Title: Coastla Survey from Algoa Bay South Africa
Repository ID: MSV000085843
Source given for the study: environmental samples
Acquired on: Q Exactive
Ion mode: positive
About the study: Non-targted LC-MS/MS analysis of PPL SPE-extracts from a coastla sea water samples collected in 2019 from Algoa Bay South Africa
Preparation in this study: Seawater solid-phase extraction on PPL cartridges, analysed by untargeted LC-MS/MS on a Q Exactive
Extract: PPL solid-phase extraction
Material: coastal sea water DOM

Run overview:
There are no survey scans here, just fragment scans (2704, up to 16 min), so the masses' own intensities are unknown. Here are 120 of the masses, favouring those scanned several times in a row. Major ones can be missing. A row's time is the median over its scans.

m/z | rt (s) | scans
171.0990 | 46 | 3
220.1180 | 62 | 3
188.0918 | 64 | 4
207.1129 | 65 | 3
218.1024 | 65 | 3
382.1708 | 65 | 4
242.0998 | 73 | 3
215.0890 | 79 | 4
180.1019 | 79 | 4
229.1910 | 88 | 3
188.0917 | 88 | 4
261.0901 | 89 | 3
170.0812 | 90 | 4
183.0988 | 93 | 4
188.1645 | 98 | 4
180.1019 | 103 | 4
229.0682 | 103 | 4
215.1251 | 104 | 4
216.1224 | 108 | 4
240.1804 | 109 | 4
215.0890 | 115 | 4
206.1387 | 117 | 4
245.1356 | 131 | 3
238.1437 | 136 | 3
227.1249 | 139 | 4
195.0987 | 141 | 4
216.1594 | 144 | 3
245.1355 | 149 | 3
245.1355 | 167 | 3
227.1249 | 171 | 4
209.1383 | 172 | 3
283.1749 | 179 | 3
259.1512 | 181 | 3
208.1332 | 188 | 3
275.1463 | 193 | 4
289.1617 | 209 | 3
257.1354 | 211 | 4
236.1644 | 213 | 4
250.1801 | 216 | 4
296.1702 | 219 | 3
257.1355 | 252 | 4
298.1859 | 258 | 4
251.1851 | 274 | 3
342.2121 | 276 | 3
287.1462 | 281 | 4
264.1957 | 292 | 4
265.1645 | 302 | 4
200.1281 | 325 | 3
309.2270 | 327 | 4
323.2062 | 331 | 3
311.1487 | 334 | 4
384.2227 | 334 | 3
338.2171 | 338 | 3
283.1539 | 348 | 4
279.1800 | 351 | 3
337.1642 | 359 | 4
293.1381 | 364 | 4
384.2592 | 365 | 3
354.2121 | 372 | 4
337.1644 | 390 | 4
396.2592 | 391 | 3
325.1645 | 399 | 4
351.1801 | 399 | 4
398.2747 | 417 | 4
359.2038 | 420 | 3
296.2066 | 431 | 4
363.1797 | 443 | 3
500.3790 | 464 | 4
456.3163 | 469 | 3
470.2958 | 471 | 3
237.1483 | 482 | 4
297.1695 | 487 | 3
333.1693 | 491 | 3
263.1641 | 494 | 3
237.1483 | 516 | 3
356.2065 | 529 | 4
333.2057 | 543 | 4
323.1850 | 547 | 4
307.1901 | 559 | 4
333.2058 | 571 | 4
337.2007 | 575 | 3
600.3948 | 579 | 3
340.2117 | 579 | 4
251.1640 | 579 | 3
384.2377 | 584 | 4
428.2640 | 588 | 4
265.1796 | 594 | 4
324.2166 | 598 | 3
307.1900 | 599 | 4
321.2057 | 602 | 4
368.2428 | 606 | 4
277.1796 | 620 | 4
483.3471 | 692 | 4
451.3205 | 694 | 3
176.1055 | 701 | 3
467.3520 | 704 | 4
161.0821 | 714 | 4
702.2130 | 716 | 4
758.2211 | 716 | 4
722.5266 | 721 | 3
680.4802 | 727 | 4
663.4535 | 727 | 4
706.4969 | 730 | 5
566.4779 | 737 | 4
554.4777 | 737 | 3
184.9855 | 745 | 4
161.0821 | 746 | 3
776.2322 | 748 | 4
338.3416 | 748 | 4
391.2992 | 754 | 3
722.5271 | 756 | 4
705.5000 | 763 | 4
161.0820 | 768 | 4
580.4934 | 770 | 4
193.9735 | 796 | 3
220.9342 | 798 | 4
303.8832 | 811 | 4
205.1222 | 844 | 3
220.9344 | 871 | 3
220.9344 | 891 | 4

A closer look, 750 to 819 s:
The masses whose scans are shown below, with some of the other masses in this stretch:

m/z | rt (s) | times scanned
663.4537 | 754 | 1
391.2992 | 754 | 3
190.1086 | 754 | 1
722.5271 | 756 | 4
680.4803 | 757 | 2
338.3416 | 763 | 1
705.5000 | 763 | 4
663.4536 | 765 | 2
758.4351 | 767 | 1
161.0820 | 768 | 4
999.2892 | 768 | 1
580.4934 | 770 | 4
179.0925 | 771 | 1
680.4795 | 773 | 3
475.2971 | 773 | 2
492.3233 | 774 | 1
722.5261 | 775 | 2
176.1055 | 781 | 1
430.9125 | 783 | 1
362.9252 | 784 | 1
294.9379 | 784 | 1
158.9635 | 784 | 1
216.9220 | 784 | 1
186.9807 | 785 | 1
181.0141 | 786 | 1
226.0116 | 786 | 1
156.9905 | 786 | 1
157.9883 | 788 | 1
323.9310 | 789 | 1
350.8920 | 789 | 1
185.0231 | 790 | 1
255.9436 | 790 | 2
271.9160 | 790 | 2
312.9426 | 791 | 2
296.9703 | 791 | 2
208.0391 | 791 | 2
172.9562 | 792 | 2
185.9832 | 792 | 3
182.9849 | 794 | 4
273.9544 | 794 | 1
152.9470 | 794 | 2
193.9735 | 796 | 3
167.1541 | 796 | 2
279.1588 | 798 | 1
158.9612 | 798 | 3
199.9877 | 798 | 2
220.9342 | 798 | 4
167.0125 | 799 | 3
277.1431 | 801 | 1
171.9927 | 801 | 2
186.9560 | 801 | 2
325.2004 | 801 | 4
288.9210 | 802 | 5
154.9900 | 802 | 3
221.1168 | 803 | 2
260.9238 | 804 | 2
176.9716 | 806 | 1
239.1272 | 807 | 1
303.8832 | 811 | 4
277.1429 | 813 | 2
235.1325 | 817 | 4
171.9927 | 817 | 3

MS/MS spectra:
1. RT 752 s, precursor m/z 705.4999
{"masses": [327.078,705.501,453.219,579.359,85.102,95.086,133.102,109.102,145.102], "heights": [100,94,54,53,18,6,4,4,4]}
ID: Ion formula probably C45H70O4P+. (p = 0.67).
Chance of each structure for C45H69O4P [M+H]+: 0.09 tris(2-nonylphenyl) phosphate, CCCCCCCCCc1ccccc1OP(=O)(Oc1ccccc1CCCCCCCCC)Oc1ccccc1CCCCCCCCC | 0.07 tris[2-(7-methyloctyl)phenyl] phosphate, CC(C)CCCCCCc1ccccc1OP(=O)(Oc1ccccc1CCCCCCC(C)C)Oc1ccccc1CCCCCCC(C)C | 0.07 tris(4-nonylphenyl) phosphate, CCCCCCCCCc1ccc(OP(=O)(Oc2ccc(CCCCCCCCC)cc2)Oc2ccc(CCCCCCCCC)cc2)cc1 | 0.04 CCCCCCC(C)(C)c1ccc(OP(=O)(Oc2ccc(C(C)(C)CCCCCC)cc2)Oc2ccc(C(C)(C)CCCCCC)cc2)cc1 (in silico) | 0.73 something else
Annotated peaks: 85.102: C6H13+ | 95.086: C7H11+ | 109.102: C8H13+ | 145.102: C11H13+ | 327.078: C18H16O4P+ | 453.219: C27H34O4P+ | 579.359: C36H52O4P+ | 705.501: C45H70O4P+ (precursor)

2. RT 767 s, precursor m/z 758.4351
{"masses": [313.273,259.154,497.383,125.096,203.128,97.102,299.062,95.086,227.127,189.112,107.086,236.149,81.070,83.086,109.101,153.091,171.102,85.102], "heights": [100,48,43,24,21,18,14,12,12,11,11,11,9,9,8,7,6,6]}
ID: C35H68NO14S+; most likely C35H64O14S as [M+NH4]+. No structure assigned. (p = 0.89). Likely class: Glycerolipids.
Annotated peaks: 81.070: C6H9+ | 83.086: C6H11+ | 85.102: C6H13+ | 95.086: C7H11+ | 97.102: C7H13+ | 107.086: C8H11+ | 109.101: C8H13+ | 125.096: C8H13O+ | 153.091: C9H13O2+ | 171.102: C9H15O3+ | 189.112: C9H17O4+ | 203.128: C10H19O4+ | 227.127: C12H19O4+ | 236.149: C10H22NO5+ | 259.154: C13H23O5+ | 299.062: C16H13NO3S+• | 313.273: C19H37O3+ | 497.383: C29H53O6+

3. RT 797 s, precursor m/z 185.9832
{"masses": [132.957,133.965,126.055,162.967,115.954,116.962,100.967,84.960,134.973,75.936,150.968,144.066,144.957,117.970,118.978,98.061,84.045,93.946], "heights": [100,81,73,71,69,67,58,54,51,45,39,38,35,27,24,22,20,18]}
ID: Likely inorganic or metal-containing ion. (p = 0.80)

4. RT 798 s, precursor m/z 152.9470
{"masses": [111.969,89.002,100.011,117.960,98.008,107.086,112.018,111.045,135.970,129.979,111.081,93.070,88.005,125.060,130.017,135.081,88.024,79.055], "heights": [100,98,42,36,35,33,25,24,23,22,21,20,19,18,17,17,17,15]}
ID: Not annotated.

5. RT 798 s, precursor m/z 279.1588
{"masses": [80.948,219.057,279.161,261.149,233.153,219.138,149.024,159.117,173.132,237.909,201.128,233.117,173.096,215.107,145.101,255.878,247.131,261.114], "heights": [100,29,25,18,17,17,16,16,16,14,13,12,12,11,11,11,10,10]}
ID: C16H23O4+; most likely C16H22O4 as [M+H]+. No structure assigned.

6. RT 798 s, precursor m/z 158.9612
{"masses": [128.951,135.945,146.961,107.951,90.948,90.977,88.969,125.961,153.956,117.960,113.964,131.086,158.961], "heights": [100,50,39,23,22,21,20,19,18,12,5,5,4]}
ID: Likely inorganic or metal-containing ion. (p = 0.80)

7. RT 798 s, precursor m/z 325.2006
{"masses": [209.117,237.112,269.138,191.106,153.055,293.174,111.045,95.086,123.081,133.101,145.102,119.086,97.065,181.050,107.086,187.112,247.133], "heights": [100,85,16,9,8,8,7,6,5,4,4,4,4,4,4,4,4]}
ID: C18H29O5+; most likely C18H28O5 as [M+H]+. No structure assigned. (p = 0.80).
Annotated peaks: 95.086: C7H11+ | 97.065: C6H9O+ | 107.086: C8H11+ | 111.045: C6H7O2+ | 119.086: C9H11+ | 123.081: C8H11O+ | 145.102: C11H13+ | 153.055: C8H9O3+ | 181.050: C9H9O4+ | 191.106: C12H15O2+ | 209.117: C12H17O3+ | 237.112: C13H17O4+ | 247.133: C15H19O3+ | 269.138: C14H21O5+

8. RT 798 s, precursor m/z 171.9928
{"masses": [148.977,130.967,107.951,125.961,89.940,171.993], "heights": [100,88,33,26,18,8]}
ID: Likely inorganic or metal-containing ion. (p = 0.80)

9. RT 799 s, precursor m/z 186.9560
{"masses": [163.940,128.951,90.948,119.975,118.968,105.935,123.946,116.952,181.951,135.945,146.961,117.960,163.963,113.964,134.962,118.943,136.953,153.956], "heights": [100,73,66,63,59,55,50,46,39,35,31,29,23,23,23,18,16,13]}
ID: Likely inorganic or metal-containing ion. (p = 0.80)

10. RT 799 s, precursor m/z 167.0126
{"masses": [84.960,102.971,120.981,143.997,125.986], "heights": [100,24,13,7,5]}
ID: Likely inorganic or metal-containing ion. (p = 0.80)

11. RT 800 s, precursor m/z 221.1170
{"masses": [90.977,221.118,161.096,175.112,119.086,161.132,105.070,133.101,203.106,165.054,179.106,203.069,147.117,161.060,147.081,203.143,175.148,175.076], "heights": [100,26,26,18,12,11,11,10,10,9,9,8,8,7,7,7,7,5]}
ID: The ion is C13H17O3+.

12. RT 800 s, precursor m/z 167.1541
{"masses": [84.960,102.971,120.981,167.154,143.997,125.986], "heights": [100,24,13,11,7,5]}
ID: Likely inorganic or metal-containing ion. A better scan would help confirm this. (p = 0.78)

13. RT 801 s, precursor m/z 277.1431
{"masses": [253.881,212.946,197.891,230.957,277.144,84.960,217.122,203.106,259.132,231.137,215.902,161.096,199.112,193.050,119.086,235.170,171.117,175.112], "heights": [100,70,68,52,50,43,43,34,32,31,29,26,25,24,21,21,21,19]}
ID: Ion formula probably C16H21O4+. (p = 0.65).
Annotated peaks: 119.086: C9H11+ | 161.096: C11H13O+ | 171.117: C13H15+ | 175.112: C12H15O+ | 193.050: C10H9O4+ | 199.112: C14H15O+ | 203.106: C13H15O2+ | 217.122: C14H17O2+ | 231.137: C15H19O2+ | 259.132: C16H19O3+ | 277.144: C16H21O4+ (precursor)

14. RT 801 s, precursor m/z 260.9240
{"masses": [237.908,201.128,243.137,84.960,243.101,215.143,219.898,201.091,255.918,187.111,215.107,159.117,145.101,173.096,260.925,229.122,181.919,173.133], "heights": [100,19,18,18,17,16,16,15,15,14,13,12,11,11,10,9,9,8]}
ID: Likely inorganic or metal-containing ion. A better scan would help confirm this. (p = 0.78)

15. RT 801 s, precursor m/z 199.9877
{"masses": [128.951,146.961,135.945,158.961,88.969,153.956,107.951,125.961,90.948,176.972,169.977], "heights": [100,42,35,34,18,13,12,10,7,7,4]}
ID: Likely inorganic or metal-containing ion. (p = 0.80)

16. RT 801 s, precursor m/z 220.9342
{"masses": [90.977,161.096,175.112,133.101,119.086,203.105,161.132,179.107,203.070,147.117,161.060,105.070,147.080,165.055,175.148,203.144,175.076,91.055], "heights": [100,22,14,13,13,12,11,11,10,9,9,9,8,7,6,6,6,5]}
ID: No annotation.

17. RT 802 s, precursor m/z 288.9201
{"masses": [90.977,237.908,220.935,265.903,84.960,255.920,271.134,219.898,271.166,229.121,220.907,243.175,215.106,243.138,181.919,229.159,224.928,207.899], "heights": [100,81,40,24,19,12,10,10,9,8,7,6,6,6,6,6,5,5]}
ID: Likely inorganic or metal-containing ion. (p = 0.80)

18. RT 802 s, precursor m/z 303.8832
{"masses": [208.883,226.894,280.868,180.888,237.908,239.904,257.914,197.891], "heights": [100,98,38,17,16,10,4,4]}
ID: Likely inorganic or metal-containing ion. (p = 0.80)

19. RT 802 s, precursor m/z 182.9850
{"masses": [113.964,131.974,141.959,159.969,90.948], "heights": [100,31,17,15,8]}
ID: Likely inorganic or metal-containing ion. (p = 0.80)

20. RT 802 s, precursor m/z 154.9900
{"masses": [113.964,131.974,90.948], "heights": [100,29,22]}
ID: Probably not a sample metabolite as such: iron adduct ion, FeC4H7N2O+. (p = 0.92)

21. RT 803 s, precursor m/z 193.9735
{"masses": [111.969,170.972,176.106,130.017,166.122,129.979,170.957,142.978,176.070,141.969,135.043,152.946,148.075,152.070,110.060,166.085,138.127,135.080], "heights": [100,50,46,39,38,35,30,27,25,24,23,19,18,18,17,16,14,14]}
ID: Likely inorganic or metal-containing ion. A better scan would help confirm this. (p = 0.78)

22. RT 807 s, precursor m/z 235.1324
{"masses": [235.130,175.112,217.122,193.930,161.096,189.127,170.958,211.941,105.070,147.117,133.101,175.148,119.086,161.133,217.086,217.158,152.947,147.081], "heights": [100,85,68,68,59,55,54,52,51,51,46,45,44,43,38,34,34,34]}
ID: Losses from the precursor: H2O to 217.122, CH2O2 to 189.127, C2H4O2 to 175.112, C2H2O3 to 161.133. By mass alone: 161.133 C12H17+, 147.117 C11H15+, 119.086 C9H11+, 105.070 C8H9+.

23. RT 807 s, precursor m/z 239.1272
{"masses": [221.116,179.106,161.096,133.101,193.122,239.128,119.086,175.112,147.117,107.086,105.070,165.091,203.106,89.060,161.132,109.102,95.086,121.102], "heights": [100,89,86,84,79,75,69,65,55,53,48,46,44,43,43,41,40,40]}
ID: C13H19O4+; most likely C13H18O4 as [M+H]+. No structure assigned. (p = 0.81).
Annotated peaks: 89.060: C4H9O2+ | 95.086: C7H11+ | 105.070: C8H9+ | 107.086: C8H11+ | 109.102: C8H13+ | 119.086: C9H11+ | 147.117: C11H15+ | 161.096: C11H13O+ | 161.132: C12H17+ | 165.091: C10H13O2+ | 175.112: C12H15O+ | 179.106: C11H15O2+ | 193.122: C12H17O2+ | 203.106: C13H15O2+ | 239.128: C13H19O4+ (precursor)

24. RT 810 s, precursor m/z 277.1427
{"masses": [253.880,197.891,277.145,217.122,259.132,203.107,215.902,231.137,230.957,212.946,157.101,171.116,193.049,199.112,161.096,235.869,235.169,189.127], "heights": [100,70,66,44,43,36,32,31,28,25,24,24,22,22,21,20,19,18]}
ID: The ion is C16H21O4+. (p = 1.00).
Annotated peaks: 157.101: C12H13+ | 161.096: C11H13O+ | 171.116: C13H15+ | 189.127: C13H17O+ | 193.049: C10H9O4+ | 199.112: C14H15O+ | 203.107: C13H15O2+ | 217.122: C14H17O2+ | 231.137: C15H19O2+ | 277.145: C16H21O4+ (precursor)

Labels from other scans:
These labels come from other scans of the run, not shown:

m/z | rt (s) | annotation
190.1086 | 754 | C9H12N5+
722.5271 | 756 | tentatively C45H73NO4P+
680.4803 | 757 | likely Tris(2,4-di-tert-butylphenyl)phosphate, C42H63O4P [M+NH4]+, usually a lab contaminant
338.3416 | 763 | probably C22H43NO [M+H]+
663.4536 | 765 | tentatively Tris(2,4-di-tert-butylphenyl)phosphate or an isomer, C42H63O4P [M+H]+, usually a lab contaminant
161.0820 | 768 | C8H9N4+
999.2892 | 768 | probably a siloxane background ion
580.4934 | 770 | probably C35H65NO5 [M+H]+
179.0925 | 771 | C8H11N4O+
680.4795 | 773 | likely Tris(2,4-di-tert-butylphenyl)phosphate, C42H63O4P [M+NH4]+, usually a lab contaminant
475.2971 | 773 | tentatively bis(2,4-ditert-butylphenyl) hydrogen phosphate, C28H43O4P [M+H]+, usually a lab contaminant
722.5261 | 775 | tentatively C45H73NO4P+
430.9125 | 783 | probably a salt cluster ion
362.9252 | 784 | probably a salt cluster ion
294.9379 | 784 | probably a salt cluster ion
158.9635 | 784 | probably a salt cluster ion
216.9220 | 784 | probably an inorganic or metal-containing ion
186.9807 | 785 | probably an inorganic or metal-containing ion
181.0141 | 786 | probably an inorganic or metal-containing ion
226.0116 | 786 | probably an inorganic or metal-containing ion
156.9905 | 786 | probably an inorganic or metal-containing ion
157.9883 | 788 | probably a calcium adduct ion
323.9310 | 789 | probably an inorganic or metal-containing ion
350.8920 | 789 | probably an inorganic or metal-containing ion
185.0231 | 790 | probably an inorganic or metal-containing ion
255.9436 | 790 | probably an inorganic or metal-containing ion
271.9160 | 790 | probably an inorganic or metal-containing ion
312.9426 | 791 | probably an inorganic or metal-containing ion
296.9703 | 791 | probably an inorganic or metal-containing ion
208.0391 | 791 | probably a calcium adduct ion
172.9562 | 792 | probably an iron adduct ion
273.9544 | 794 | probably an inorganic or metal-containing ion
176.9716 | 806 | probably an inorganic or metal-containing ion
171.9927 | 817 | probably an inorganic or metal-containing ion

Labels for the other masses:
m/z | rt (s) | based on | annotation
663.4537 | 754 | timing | probably [M+H]+ of the molecule that gives 680.4803 (likely Tris(2,4-di-tert-butylphenyl)phosphate), usually a lab contaminant
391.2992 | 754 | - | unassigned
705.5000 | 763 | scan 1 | tentatively C45H70O4P+
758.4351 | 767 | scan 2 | probably C35H64O14S [M+NH4]+
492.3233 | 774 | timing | probably [M+NH4]+ of the molecule that gives 475.2971 (C28H43O4P), usually a lab contaminant
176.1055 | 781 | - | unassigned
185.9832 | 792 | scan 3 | probably an inorganic or metal-containing ion
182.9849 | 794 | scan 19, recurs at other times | probably an inorganic or metal-containing ion (perhaps background, or a peak's tail)
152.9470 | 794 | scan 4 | unassigned
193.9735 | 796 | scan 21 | probably an inorganic or metal-containing ion
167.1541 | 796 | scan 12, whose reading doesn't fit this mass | unassigned
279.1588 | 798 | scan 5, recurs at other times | probably C16H22O4 [M+H]+ (perhaps background, or a peak's tail)
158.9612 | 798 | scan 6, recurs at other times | probably an inorganic or metal-containing ion (perhaps background, or a peak's tail)
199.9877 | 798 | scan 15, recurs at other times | probably an inorganic or metal-containing ion (perhaps background, or a peak's tail)
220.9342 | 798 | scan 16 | unassigned
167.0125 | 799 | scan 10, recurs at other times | probably an inorganic or metal-containing ion (perhaps background, or a peak's tail)
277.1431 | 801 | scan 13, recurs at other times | tentatively C16H21O4+ (perhaps background, or a peak's tail)
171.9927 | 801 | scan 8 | probably an inorganic or metal-containing ion
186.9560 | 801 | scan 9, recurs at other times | probably an inorganic or metal-containing ion (perhaps background, or a peak's tail)
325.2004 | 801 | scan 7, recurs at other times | probably C18H28O5 [M+H]+ (perhaps background, or a peak's tail)
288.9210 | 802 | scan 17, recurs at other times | probably an inorganic or metal-containing ion (perhaps background, or a peak's tail)
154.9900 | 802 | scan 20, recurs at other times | probably an iron adduct ion (perhaps background, or a peak's tail)
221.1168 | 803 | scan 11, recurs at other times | probably C13H17O3+ (perhaps background, or a peak's tail)
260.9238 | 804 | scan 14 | probably an inorganic or metal-containing ion
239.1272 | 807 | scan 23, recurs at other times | probably C13H18O4 [M+H]+ (perhaps background, or a peak's tail)
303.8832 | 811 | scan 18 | probably an inorganic or metal-containing ion
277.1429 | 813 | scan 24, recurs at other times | C16H21O4+ (perhaps background, or a peak's tail)
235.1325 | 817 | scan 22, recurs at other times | unassigned (perhaps background, or a peak's tail)

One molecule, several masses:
- At 757 s, 2 masses probably come from one molecule, likely Tris(2,4-di-tert-butylphenyl)phosphate (C42H63O4P), usually a lab contaminant: 680.4803 [M+NH4]+ and 663.4537 [M+H]+.
- At 773 s, 2 masses probably come from one molecule, tentatively bis(2,4-ditert-butylphenyl) hydrogen phosphate (C28H43O4P), usually a lab contaminant: 475.2971 [M+H]+ and 492.3233 [M+NH4]+.